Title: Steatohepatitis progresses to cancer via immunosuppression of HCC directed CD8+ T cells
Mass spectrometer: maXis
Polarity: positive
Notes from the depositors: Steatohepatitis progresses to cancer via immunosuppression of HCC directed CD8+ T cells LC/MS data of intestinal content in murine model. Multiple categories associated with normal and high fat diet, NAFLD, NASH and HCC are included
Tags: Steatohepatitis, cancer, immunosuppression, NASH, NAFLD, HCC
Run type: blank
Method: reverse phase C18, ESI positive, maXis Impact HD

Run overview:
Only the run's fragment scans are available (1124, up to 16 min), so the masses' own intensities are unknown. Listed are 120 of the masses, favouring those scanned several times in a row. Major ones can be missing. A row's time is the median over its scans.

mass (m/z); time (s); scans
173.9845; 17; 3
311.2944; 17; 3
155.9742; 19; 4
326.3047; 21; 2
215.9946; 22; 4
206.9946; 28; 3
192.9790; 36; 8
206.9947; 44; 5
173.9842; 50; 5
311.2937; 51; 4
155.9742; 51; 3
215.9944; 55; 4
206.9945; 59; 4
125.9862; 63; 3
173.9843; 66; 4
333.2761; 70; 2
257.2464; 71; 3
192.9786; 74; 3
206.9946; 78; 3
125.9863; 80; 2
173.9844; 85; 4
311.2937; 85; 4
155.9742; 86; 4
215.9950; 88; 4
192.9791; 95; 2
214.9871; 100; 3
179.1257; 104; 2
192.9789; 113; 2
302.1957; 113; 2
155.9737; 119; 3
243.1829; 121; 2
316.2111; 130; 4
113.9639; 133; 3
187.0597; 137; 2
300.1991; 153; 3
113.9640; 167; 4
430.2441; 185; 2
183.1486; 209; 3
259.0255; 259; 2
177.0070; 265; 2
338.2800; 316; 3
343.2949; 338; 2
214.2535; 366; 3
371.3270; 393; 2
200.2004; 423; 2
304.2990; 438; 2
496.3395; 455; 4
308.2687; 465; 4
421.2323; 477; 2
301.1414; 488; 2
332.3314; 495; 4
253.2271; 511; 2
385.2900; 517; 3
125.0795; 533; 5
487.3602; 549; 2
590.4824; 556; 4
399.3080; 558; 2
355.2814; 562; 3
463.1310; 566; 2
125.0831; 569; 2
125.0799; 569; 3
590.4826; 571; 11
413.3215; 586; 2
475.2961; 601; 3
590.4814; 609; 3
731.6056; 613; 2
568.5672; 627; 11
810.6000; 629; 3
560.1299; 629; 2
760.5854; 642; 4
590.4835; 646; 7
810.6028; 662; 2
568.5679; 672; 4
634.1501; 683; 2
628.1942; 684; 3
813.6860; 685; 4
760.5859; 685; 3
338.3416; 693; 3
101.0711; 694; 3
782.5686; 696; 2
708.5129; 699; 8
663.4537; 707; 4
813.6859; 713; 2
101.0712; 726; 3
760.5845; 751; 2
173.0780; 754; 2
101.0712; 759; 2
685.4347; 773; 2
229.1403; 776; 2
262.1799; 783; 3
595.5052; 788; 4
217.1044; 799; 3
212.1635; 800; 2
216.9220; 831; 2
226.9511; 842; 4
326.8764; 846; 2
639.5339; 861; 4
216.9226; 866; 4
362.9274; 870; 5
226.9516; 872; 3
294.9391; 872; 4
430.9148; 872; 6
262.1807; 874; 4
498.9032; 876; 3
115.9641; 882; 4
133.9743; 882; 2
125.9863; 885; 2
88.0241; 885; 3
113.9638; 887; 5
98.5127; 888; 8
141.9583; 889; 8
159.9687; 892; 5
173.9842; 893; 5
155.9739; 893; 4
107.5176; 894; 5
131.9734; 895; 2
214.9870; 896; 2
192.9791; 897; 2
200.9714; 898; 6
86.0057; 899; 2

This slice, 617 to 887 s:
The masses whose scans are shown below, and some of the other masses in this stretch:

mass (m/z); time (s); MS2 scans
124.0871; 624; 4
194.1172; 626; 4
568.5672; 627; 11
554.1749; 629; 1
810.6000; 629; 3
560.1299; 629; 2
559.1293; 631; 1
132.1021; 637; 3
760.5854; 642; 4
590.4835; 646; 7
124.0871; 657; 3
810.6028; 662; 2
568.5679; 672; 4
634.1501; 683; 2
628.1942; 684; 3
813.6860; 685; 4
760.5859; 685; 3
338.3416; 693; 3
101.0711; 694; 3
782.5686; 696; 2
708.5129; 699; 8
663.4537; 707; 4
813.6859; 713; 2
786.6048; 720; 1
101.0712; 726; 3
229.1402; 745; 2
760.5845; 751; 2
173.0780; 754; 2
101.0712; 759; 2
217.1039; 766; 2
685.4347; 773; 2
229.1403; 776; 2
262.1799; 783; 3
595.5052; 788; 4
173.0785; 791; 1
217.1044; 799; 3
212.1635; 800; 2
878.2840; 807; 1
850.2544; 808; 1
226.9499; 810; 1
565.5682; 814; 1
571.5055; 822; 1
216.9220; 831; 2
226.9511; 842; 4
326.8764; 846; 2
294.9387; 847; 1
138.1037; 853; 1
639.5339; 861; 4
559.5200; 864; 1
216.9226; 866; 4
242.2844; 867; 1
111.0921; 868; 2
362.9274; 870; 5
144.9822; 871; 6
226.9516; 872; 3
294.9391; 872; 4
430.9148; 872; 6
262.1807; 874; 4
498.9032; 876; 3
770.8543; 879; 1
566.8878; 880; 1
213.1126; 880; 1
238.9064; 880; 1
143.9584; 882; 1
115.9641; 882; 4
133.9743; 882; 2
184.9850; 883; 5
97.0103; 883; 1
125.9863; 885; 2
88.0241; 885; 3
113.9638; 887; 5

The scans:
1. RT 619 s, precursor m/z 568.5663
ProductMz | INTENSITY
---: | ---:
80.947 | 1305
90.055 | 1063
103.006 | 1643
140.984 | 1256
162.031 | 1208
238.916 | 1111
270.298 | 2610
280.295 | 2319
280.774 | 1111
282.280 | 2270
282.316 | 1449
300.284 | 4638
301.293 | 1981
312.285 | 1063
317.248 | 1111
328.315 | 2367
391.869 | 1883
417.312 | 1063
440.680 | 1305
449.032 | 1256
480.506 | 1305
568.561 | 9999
Tentative composition C36H74NO3+. Some main peaks are unassigned, so the spectrum may be mixed.

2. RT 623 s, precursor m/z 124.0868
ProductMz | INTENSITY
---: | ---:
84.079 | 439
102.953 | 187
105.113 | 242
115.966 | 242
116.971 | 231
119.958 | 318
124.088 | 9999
Tentative composition C6H10N3+. This scan alone may not settle the call.

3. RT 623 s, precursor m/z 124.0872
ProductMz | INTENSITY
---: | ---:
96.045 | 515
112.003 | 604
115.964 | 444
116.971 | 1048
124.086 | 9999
Tentative composition C6H10N3+. This scan alone may not settle the call.

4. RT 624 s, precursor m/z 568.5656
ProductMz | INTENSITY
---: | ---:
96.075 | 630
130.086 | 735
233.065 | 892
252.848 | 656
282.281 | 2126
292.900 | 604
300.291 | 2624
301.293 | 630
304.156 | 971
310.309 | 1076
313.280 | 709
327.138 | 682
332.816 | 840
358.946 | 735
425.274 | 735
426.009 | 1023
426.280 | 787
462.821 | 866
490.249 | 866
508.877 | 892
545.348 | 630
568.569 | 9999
Tentative composition C36H74NO3+. This scan alone may not settle the call.

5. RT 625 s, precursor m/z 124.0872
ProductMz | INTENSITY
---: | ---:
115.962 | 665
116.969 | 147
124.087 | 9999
Tentative composition C6H10N3+. This scan alone may not settle the call.

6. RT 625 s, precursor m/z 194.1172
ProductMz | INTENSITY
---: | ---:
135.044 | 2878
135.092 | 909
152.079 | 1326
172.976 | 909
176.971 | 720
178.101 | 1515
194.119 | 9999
Tentative composition C11H16NO2+. Confidence 0.56.
Annotated peaks: 135.044 C8H7O2+ loss of C3H9N; 194.119 C11H16NO2+ (precursor)

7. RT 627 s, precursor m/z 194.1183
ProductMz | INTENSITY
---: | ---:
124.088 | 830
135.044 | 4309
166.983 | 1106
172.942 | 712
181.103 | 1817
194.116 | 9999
Tentative composition C11H16NO2+. Confidence 0.89.
Annotated peaks: 135.044 C8H7O2+ loss of C3H9N; 194.116 C11H16NO2+ (precursor)

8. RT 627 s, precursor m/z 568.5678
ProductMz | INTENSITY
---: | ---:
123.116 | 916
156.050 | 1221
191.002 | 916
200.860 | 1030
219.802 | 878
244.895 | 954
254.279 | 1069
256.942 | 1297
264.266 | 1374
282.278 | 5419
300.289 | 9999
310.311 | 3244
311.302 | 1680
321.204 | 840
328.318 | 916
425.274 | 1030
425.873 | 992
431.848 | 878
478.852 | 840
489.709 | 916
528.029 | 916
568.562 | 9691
Tentative composition C36H74NO3+. This scan alone may not settle the call. Confidence 0.82.
Annotated peaks: 123.116 C9H15+; 264.266 C18H34N+; 282.278 C18H36NO+; 300.289 C18H38NO2+; 310.311 C20H40NO+; 328.318 C20H42NO2+; 568.562 C36H74NO3+ (precursor)

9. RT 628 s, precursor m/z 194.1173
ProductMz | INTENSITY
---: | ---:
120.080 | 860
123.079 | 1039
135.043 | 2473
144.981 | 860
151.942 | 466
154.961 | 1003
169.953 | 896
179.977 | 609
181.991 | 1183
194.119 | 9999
Tentative composition C11H16NO2+.

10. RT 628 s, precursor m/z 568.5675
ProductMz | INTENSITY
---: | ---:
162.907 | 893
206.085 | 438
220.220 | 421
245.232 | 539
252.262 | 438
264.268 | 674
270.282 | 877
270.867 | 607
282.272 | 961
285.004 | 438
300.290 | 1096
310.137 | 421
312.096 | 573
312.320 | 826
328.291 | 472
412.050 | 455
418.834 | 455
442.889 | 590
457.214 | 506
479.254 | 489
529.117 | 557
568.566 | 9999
Tentative composition C36H74NO3+.

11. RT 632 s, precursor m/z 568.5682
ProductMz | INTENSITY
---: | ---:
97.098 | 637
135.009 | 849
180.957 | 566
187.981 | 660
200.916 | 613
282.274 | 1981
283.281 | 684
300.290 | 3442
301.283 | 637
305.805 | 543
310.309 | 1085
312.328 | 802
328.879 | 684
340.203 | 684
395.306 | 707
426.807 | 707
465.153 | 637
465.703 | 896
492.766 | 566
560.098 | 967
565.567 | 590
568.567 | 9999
Tentative composition C36H74NO3+. This scan alone may not settle the call.

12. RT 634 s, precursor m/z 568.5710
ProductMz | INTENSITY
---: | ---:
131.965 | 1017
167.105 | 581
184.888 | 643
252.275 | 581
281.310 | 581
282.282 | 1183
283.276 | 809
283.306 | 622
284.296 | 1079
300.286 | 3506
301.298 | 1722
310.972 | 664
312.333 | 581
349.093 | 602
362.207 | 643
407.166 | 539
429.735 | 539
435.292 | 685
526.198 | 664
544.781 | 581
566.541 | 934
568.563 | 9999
Tentative composition C36H74NO3+. This scan alone may not settle the call.

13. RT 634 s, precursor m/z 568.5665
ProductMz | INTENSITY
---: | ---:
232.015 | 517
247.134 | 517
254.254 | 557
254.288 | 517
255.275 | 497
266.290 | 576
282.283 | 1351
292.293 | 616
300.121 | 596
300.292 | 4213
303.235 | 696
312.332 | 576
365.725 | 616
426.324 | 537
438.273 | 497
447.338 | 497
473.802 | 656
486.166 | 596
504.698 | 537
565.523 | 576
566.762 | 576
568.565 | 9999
Tentative composition C36H74NO3+.

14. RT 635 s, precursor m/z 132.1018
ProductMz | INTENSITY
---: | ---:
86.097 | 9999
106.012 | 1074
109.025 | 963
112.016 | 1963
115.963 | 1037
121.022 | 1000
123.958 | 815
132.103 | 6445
Tentatively Leucine, CC(C)CC(N)C(=O)O or a related isomer (C6H13NO2, [M+H]+). Confidence 0.50. Class: Carboxylic acids and derivatives.
Annotated peaks: 86.097 C5H12N+ loss of CH2O2; 132.103 C6H14NO2+ (precursor)

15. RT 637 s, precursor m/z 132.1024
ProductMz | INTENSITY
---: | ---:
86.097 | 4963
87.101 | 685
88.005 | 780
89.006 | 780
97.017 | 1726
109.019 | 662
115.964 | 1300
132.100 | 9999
Losses from the precursor: CH2O2 to 86.097.

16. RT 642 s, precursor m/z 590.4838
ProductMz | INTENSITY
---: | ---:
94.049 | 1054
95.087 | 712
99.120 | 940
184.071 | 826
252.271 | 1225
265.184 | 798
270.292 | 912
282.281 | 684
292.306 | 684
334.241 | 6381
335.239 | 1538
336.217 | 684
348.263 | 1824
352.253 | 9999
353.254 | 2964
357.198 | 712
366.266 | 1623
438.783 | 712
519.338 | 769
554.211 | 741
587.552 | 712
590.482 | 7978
Likely formula C33H67NO5S ([M+H]+, ion C33H68NO5S+). This scan alone may not settle the call. Confidence 0.80.
Chance of each structure for C33H67NO5S [M+H]+: 2-(hexadecanoylamino)-3-hydroxyheptadecane-1-sulfonic acid, CCCCCCCCCCCCCCCC(=O)NC(CS(=O)(=O)O)C(O)CCCCCCCCCCCCCC (0.31); none of these (0.69)
Annotated peaks: 94.049 C2H8NO3+; 252.271 C17H34N+; 265.184 C13H29O3S+; 282.281 C18H36NO+; 334.241 C17H36NO3S+; 336.217 C16H34NO4S+; 352.253 C17H38NO4S+; 366.266 C18H40NO4S+; 590.482 C33H68NO5S+ (precursor)

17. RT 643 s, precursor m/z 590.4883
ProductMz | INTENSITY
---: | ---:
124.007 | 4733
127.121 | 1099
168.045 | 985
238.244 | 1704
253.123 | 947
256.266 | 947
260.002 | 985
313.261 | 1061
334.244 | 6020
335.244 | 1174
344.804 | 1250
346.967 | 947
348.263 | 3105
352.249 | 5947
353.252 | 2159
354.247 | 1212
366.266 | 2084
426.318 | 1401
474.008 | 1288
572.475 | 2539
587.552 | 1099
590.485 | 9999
Tentative composition C33H68NO5S+. This scan alone may not settle the call.

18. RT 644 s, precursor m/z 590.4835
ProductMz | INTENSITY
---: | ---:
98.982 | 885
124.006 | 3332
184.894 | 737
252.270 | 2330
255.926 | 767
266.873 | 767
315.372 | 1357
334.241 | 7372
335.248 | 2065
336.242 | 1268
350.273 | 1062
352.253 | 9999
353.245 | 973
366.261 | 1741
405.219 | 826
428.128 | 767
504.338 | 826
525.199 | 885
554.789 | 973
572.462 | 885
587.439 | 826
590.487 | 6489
Likely formula C33H67NO5S ([M+H]+, ion C33H68NO5S+). Confidence 0.85. Class: Fatty Acyls.
Chance of each structure for C33H67NO5S [M+H]+: 2-(hexadecanoylamino)-3-hydroxyheptadecane-1-sulfonic acid, CCCCCCCCCCCCCCCC(=O)NC(CS(=O)(=O)O)C(O)CCCCCCCCCCCCCC (0.38); none of these (0.62)
Annotated peaks: 124.006 C2H6NO3S+; 252.270 C17H34N+; 334.241 C17H36NO3S+; 350.273 C18H40NO3S+; 352.253 C17H38NO4S+; 590.487 C33H68NO5S+ (precursor)

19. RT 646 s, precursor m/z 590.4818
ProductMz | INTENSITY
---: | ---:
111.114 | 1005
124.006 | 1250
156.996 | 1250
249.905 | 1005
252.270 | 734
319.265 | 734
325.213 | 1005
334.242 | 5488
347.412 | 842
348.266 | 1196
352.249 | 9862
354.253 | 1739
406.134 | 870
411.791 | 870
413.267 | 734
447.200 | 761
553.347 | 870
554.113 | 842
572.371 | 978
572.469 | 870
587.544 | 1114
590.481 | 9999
Tentative composition C33H68NO5S+. Confidence 0.81.
Chance of each structure for C33H67NO5S [M+H]+: 2-(hexadecanoylamino)-3-hydroxyheptadecane-1-sulfonic acid, CCCCCCCCCCCCCCCC(=O)NC(CS(=O)(=O)O)C(O)CCCCCCCCCCCCCC (0.19); none of these (0.81)
Annotated peaks: 124.006 C2H6NO3S+; 156.996 C6H5O3S+; 252.270 C17H34N+; 334.242 C17H36NO3S+; 352.249 C17H38NO4S+; 572.469 C33H66NO4S+ loss of H2O; 590.481 C33H68NO5S+ (precursor)

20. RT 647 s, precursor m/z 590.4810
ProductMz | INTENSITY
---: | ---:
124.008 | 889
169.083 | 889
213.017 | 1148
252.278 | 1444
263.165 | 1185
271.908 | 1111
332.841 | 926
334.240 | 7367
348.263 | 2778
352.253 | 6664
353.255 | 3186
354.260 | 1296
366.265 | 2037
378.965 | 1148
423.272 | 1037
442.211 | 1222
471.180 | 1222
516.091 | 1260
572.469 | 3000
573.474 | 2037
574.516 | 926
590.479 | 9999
Tentative composition C33H68NO5S+. This scan alone may not settle the call.

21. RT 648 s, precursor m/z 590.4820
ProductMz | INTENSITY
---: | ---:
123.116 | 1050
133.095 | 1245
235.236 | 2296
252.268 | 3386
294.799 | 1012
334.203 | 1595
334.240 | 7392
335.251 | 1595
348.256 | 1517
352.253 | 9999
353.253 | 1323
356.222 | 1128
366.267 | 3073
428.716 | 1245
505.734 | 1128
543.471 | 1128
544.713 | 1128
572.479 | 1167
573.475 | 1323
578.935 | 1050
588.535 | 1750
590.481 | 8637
Likely formula C33H67NO5S ([M+H]+, ion C33H68NO5S+). This scan alone may not settle the call. Confidence 0.80.
Chance of each structure for C33H67NO5S [M+H]+: 2-(hexadecanoylamino)-3-hydroxyheptadecane-1-sulfonic acid, CCCCCCCCCCCCCCCC(=O)NC(CS(=O)(=O)O)C(O)CCCCCCCCCCCCCC (0.31); none of these (0.69)
Annotated peaks: 123.116 C9H15+; 252.268 C17H34N+; 334.203 C16H32NO4S+; 334.240 C17H36NO3S+; 348.256 C18H38NO3S+; 352.253 C17H38NO4S+; 366.267 C18H40NO4S+; 590.481 C33H68NO5S+ (precursor)

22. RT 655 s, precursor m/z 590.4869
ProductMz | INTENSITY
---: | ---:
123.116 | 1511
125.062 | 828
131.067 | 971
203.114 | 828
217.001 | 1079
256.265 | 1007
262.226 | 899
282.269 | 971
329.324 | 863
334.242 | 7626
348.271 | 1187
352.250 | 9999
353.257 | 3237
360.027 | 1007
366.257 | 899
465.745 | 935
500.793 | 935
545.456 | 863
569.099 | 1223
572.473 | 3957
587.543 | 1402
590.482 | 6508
Tentative composition C33H68NO5S+. This scan alone may not settle the call. Confidence 0.75.
Chance of each structure for C33H67NO5S [M+H]+: 2-(hexadecanoylamino)-3-hydroxyheptadecane-1-sulfonic acid, CCCCCCCCCCCCCCCC(=O)NC(CS(=O)(=O)O)C(O)CCCCCCCCCCCCCC (0.14); none of these (0.86)
Annotated peaks: 123.116 C9H15+; 256.265 C16H34NO+; 329.324 C21H45S+; 334.242 C17H36NO3S+; 348.271 C18H38NO5+; 352.250 C17H38NO4S+; 545.456 C32H65O4S+ loss of CH3NO; 572.473 C33H66NO4S+ loss of H2O; 590.482 C33H68NO5S+ (precursor)

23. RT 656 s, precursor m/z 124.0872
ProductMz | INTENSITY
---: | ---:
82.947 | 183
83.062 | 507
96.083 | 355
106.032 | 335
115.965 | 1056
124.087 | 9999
Ion formula C6H10N3+; adduct and structure open. This scan alone may not settle the call.

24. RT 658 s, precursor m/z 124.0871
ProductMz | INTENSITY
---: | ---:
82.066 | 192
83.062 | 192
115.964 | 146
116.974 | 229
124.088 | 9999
Ion formula C6H10N3+; adduct and structure open. This scan alone may not settle the call. Confidence 0.91.
Annotated peaks: 82.066 C5H8N+ loss of CH2N2; 83.062 C4H7N2+ loss of C2H3N; 124.088 C6H10N3+ (precursor)

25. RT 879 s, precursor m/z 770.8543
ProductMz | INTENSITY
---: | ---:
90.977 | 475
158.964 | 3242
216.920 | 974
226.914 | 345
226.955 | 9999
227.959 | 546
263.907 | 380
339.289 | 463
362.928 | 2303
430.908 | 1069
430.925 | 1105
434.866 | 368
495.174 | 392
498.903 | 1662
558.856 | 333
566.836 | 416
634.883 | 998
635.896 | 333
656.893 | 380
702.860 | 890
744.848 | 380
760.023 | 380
Reads as salt cluster ion. This scan alone may not settle the call. Confidence 0.88.

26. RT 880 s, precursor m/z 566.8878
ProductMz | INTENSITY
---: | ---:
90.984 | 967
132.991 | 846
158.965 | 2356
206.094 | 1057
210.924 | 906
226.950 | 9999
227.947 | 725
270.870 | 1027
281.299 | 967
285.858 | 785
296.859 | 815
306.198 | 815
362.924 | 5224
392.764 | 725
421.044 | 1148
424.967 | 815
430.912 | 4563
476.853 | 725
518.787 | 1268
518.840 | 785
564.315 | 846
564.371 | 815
Reads as salt cluster ion. This scan alone may not settle the call. Confidence 0.71.

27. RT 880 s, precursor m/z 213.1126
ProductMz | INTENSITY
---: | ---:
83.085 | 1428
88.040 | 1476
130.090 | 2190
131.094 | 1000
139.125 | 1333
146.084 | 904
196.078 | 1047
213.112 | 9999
Tentative composition C12H13N4+. This scan alone may not settle the call.

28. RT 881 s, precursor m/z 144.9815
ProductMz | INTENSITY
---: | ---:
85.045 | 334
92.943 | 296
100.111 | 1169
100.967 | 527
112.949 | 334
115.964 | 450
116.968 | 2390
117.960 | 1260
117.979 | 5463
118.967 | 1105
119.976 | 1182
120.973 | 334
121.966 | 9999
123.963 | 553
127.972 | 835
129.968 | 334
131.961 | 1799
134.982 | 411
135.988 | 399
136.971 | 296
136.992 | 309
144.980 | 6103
Reads as inorganic or metal-containing ion. Confidence 0.80.

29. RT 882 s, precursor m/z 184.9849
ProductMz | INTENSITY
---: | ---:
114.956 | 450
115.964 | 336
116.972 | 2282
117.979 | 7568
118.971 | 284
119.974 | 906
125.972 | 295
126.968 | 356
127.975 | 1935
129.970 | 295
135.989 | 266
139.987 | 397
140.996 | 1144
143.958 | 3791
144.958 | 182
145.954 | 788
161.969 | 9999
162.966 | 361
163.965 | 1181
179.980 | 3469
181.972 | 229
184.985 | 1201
Reads as inorganic or metal-containing ion. Confidence 0.80.

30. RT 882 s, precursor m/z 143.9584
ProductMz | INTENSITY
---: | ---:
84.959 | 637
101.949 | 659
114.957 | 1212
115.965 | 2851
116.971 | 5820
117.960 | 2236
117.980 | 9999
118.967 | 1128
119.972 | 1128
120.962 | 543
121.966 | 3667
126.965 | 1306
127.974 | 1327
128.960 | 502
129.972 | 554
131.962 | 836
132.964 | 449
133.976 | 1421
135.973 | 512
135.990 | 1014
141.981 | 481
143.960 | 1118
Reads as inorganic or metal-containing ion. Confidence 0.80.

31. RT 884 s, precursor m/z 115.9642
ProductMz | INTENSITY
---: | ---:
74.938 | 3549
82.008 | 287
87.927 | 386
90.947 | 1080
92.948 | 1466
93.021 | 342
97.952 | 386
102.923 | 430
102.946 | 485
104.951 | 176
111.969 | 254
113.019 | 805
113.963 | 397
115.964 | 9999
Reads as inorganic or metal-containing ion. Confidence 0.80.

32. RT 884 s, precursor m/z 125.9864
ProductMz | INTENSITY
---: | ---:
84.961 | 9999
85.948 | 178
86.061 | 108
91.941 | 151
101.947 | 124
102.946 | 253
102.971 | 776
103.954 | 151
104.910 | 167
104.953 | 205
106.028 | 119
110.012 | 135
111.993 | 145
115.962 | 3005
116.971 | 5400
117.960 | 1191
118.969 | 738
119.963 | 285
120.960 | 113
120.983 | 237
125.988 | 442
Reads as inorganic or metal-containing ion. Confidence 0.80.

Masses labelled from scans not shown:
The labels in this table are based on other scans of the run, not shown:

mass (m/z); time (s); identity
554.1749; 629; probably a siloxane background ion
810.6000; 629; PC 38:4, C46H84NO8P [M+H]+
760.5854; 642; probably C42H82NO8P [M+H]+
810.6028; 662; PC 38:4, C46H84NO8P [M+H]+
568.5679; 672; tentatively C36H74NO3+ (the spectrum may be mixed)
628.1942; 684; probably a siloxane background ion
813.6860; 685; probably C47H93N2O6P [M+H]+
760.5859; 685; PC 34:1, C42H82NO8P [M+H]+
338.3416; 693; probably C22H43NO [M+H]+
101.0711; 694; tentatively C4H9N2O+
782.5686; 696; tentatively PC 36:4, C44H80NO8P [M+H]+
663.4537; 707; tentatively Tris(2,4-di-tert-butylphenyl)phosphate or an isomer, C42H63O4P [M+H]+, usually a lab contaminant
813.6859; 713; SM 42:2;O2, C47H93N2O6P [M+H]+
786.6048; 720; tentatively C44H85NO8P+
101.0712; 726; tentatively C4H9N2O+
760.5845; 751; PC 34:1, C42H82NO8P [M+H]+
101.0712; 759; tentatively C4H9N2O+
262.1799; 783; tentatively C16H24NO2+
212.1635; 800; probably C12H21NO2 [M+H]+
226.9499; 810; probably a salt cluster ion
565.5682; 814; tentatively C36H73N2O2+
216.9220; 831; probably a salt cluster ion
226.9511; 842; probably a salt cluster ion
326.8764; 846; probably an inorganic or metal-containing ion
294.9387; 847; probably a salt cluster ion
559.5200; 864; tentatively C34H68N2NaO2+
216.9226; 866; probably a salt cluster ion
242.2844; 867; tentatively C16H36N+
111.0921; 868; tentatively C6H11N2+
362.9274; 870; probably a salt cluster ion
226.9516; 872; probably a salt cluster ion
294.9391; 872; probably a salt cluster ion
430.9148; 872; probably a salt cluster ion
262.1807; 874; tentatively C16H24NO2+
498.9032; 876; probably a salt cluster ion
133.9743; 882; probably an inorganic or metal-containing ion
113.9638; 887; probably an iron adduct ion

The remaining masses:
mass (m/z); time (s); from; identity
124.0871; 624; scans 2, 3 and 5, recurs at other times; tentatively C6H10N3+ (perhaps background, or a peak's tail)
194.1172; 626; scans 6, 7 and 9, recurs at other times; tentatively C11H16NO2+ (perhaps background, or a peak's tail)
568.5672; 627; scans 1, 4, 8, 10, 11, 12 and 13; tentatively C36H74NO3+ (the spectrum may be mixed)
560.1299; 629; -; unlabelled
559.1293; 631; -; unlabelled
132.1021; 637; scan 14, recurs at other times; tentatively Leucine or an isomer, C6H13NO2 [M+H]+ (perhaps background, or a peak's tail)
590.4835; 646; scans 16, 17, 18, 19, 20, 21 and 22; probably C33H67NO5S [M+H]+
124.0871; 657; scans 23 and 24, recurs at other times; probably C6H10N3+ (perhaps background, or a peak's tail)
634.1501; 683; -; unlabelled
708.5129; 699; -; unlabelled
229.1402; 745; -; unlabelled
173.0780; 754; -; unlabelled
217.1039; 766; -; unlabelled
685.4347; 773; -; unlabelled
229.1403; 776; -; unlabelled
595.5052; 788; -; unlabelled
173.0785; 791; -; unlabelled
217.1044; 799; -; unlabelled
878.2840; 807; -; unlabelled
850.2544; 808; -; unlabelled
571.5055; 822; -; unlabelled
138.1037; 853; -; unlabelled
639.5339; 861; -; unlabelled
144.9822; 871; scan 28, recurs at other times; probably an inorganic or metal-containing ion (perhaps background, or a peak's tail)
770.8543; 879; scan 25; probably a salt cluster ion
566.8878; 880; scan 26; probably a salt cluster ion
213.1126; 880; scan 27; tentatively C12H13N4+
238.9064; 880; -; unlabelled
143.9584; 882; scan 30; probably an inorganic or metal-containing ion
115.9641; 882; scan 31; probably an inorganic or metal-containing ion
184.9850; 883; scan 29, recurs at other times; probably an inorganic or metal-containing ion (perhaps background, or a peak's tail)
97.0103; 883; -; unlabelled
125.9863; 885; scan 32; probably an inorganic or metal-containing ion
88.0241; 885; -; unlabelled